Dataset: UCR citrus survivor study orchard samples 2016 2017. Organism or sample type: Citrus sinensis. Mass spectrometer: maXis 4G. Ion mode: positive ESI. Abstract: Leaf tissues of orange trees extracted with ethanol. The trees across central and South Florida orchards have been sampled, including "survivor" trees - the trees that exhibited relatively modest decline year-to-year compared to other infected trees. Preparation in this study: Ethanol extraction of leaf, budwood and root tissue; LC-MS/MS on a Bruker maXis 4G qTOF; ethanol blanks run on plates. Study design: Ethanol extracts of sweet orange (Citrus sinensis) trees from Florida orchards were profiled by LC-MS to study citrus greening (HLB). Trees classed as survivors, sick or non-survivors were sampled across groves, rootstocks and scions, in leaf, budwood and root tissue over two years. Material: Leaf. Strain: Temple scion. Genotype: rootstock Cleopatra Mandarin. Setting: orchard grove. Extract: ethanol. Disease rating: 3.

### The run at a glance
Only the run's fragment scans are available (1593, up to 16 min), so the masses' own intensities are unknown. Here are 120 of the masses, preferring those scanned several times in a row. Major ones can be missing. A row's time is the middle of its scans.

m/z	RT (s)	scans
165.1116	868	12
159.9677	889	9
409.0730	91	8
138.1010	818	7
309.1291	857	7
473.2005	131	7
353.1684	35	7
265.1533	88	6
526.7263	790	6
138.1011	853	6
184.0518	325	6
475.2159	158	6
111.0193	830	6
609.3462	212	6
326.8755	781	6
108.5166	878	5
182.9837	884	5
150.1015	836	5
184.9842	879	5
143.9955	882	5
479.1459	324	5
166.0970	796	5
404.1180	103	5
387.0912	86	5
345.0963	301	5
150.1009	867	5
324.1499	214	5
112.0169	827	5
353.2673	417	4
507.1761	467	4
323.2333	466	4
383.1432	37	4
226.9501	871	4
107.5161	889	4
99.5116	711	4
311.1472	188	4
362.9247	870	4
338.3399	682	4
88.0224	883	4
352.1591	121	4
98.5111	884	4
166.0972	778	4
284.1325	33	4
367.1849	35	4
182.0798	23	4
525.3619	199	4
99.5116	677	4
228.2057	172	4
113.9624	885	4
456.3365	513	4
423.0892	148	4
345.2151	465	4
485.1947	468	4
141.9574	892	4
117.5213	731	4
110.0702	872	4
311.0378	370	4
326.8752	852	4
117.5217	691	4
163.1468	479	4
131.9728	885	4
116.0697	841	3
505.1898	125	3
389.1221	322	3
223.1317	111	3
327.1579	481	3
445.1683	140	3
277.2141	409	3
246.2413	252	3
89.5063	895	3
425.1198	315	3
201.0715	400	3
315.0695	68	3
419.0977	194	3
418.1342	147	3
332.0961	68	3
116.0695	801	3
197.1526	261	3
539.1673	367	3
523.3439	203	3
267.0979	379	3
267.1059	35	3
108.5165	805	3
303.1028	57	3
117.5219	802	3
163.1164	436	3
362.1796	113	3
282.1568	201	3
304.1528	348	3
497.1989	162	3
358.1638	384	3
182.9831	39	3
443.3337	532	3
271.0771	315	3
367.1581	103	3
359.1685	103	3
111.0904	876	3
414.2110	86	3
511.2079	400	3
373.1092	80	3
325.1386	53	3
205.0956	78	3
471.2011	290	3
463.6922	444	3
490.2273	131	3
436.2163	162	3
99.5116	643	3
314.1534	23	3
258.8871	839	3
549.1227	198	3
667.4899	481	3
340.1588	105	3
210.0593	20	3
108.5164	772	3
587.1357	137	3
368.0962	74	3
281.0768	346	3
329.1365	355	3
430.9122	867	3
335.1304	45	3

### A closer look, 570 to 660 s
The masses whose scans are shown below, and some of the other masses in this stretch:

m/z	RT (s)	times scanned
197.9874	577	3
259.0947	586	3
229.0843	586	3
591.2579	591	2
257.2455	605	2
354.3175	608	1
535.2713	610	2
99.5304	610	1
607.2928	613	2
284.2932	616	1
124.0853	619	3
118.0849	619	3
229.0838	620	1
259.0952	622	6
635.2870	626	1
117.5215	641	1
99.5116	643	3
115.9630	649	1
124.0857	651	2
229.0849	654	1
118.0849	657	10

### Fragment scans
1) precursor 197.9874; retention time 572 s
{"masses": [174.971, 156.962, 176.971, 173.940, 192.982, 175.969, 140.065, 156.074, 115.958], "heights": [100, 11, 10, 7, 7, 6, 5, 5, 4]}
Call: Reads as inorganic or metal-containing ion.

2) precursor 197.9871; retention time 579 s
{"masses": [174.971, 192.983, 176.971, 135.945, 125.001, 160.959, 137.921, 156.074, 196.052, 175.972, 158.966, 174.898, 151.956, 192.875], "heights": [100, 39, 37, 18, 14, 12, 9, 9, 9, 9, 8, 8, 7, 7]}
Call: Reads as inorganic or metal-containing ion. This scan alone may not settle the call.

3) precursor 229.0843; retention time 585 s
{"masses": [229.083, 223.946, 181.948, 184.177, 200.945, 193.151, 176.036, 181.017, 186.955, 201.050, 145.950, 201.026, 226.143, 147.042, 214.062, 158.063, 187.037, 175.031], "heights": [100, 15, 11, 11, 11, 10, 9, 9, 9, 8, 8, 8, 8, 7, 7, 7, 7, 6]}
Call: Ion formula C14H13O3+; adduct and structure open. This scan alone may not settle the call.

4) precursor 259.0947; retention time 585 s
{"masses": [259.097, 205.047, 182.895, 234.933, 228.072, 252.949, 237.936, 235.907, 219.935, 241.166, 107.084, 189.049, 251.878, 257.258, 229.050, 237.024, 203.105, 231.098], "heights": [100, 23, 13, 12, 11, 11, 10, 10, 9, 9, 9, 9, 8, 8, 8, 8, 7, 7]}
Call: Ion formula C15H15O4+; adduct and structure open. This scan alone may not settle the call.

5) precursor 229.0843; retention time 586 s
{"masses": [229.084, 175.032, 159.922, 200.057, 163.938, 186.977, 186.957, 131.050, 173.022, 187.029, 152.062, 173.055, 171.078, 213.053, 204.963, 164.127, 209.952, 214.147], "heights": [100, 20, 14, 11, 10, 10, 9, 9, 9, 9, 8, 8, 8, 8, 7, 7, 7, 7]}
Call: Ion formula C14H13O3+; adduct and structure open. This scan alone may not settle the call.

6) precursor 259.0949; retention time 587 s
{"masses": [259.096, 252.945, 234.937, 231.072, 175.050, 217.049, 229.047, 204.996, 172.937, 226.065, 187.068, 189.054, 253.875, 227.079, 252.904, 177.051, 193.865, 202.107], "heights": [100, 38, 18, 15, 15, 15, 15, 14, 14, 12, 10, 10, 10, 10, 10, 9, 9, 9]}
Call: Ion formula C15H15O4+; adduct and structure open. This scan alone may not settle the call. Some main peaks are unassigned, so the spectrum may be mixed.

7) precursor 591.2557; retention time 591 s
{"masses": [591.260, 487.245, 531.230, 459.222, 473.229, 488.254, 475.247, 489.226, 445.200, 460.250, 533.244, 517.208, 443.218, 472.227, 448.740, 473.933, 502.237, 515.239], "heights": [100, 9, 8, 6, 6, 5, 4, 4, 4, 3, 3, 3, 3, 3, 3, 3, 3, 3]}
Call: Best ion formula, uncertain: C32H40NaO9+.
Assigned peaks: m/z 531.230 C30H36NaO7+ loss of C2H4O2; m/z 591.260 C32H40NaO9+ precursor

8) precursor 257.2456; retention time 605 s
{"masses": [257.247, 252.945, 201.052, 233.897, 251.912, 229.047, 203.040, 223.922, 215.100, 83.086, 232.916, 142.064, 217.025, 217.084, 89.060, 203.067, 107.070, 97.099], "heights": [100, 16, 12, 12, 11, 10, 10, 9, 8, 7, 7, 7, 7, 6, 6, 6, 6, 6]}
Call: Best ion formula, uncertain: C16H33O2+. This scan alone may not settle the call.

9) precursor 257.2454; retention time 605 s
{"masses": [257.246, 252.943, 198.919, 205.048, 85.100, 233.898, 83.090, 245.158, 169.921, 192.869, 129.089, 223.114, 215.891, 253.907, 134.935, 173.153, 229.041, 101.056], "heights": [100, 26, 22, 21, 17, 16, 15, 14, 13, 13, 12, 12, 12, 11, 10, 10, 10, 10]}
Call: Ion formula C16H33O2+; adduct and structure open. This scan alone may not settle the call. Some main peaks are unassigned, so the spectrum may be mixed.

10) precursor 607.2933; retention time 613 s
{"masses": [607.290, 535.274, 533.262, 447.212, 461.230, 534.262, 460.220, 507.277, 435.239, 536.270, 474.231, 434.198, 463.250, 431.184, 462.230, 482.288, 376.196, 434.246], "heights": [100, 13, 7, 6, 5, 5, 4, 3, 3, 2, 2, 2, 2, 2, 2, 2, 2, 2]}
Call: Ion C36H39N4O5+, likely [M+H]+ of C36H38N4O5; structure open. This scan alone may not settle the call.
Assigned peaks: m/z 434.198 C26H28NO5+; m/z 460.220 C27H30N3O4+; m/z 507.277 C32H35N4O2+; m/z 534.262 C35H36NO4+ loss of CH3N3O; m/z 607.290 C36H39N4O5+ precursor

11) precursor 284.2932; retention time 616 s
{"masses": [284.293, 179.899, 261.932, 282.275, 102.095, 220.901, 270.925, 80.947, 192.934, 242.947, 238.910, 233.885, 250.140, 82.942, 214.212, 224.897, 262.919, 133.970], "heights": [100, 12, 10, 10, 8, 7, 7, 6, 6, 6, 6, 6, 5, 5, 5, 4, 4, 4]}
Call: Best ion formula, uncertain: C18H38NO+. This scan alone may not settle the call.

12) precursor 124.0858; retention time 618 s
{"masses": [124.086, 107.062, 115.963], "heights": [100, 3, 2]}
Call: Best ion formula, uncertain: C6H10N3+. This scan alone may not settle the call.

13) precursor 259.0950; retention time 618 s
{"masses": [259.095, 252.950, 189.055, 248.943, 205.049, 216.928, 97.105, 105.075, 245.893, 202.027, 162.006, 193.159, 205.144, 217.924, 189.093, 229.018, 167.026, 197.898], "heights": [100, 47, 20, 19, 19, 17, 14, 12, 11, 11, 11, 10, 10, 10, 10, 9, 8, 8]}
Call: Ion formula C15H15O4+; adduct and structure open. This scan alone may not settle the call.

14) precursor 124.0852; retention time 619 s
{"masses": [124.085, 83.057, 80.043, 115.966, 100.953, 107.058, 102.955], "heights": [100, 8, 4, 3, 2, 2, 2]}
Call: Reads as inorganic or metal-containing ion. This scan alone may not settle the call.

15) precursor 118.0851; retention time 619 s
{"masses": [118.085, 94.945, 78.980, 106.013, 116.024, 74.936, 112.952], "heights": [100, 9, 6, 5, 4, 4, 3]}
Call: Ion formula C5H12NO2+; adduct and structure open. This scan alone may not settle the call.

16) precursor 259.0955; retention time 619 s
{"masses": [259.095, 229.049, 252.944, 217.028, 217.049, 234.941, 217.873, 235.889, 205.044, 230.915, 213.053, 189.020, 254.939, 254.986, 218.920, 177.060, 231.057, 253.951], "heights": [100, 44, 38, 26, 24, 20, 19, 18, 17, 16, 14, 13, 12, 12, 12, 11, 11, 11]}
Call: Best ion formula, uncertain: C15H15O4+. Some main peaks are unassigned, so the spectrum may be mixed.

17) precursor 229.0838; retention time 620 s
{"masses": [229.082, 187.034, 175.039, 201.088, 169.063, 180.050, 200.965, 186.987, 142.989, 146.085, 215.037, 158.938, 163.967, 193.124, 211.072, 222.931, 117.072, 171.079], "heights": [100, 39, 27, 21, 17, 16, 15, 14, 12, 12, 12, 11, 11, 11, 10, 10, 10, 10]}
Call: Losses from the precursor: H2O to 211.072, CO to 201.088, C2H4O2 to 169.063.

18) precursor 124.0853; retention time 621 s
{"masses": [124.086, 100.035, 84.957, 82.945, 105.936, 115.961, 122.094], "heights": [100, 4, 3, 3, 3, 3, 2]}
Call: Reads as inorganic or metal-containing ion. This scan alone may not settle the call.

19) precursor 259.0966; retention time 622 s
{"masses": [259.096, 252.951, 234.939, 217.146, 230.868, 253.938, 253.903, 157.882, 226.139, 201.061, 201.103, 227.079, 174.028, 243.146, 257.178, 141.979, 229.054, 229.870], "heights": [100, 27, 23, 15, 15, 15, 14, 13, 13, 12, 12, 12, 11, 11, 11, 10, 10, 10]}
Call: Ion formula C15H15O4+; adduct and structure open. This scan alone may not settle the call. Some main peaks are unassigned, so the spectrum may be mixed.

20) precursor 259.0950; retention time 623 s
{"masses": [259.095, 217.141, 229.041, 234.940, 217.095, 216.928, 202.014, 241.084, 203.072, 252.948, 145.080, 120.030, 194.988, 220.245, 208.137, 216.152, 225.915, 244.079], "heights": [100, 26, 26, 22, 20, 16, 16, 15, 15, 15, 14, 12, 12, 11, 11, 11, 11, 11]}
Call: Ion formula C15H15O4+; adduct and structure open. This scan alone may not settle the call. Some main peaks are unassigned, so the spectrum may be mixed.

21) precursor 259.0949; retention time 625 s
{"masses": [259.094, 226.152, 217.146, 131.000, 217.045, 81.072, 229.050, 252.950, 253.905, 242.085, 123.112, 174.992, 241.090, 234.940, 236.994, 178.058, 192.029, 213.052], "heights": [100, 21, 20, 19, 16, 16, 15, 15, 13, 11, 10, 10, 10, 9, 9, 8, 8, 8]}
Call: Ion formula C15H15O4+; adduct and structure open. This scan alone may not settle the call. Some main peaks are unassigned, so the spectrum may be mixed.

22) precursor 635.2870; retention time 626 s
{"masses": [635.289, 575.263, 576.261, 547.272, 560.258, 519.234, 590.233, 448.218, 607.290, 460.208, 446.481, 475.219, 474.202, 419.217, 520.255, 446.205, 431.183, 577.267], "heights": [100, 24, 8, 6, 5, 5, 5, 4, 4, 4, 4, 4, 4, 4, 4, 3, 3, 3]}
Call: Ion C37H39N4O6+, likely [M+H]+ of C37H38N4O6; structure open. Likely class: Tetrapyrroles and derivatives. This scan alone may not settle the call.
Assigned peaks: m/z 446.205 C26H28N3O4+; m/z 547.272 C34H35N4O3+ loss of C3H4O3; m/z 560.258 C35H34N3O4+ loss of C2H5NO2; m/z 575.263 C35H35N4O4+ loss of C2H4O2; m/z 590.233 C35H32N3O6+ loss of C2H7N; m/z 607.290 C36H39N4O5+ loss of CO; m/z 635.289 C37H39N4O6+ precursor

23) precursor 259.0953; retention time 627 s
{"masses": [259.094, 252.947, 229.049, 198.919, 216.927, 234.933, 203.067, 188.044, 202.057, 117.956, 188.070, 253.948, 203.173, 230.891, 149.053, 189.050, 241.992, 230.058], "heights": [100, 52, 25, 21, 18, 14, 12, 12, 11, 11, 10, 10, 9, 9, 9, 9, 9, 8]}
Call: Best ion formula, uncertain: C15H15O4+. This scan alone may not settle the call. Some main peaks are unassigned, so the spectrum may be mixed.

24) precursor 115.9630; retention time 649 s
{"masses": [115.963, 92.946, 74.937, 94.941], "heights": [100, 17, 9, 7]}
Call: Reads as inorganic or metal-containing ion.

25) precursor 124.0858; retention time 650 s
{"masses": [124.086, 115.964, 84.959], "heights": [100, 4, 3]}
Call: Best ion formula, uncertain: C6H10N3+. This scan alone may not settle the call.

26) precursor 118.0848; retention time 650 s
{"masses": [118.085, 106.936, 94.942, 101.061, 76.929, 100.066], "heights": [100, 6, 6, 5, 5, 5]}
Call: Reads as inorganic or metal-containing ion. This scan alone may not settle the call.

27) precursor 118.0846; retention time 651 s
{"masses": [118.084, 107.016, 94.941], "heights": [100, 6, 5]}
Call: Reads as inorganic or metal-containing ion. This scan alone may not settle the call.

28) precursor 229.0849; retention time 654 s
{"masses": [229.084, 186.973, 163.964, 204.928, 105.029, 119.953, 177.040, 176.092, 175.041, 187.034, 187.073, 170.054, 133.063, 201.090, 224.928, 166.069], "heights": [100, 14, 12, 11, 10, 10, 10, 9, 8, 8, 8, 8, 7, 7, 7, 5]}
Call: Ion formula C14H13O3+; adduct and structure open. This scan alone may not settle the call.

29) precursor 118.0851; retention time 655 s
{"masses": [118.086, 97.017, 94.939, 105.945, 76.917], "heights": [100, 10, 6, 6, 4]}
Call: Ion formula C5H12NO2+; adduct and structure open. This scan alone may not settle the call.

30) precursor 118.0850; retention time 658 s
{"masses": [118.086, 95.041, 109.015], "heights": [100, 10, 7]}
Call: Ion formula C5H12NO2+; adduct and structure open. This scan alone may not settle the call.

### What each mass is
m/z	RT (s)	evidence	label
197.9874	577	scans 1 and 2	probably an inorganic or metal-containing ion
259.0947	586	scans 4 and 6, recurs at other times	probably C15H15O4+ (perhaps background, or a peak's tail)
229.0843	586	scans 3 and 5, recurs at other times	probably C14H13O3+ (perhaps background, or a peak's tail)
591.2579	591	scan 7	tentatively C32H40NaO9+
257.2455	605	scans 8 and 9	tentatively C16H33O2+
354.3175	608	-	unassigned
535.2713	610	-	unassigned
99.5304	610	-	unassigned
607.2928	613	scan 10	probably C36H38N4O5 [M+H]+
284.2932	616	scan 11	tentatively C18H38NO+
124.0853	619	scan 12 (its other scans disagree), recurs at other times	tentatively C6H10N3+ (perhaps background, or a peak's tail)
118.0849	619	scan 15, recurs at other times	probably C5H12NO2+ (perhaps background, or a peak's tail)
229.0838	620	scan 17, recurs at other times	unassigned (perhaps background, or a peak's tail)
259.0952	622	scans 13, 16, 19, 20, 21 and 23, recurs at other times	probably C15H15O4+ (perhaps background, or a peak's tail)
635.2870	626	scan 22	probably C37H38N4O6 [M+H]+
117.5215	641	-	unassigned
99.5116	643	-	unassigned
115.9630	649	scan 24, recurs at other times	probably an inorganic or metal-containing ion (perhaps background, or a peak's tail)
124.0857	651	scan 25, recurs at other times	tentatively C6H10N3+ (perhaps background, or a peak's tail)
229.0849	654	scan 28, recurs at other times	probably C14H13O3+ (perhaps background, or a peak's tail)
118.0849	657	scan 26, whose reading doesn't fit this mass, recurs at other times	unassigned (perhaps background, or a peak's tail)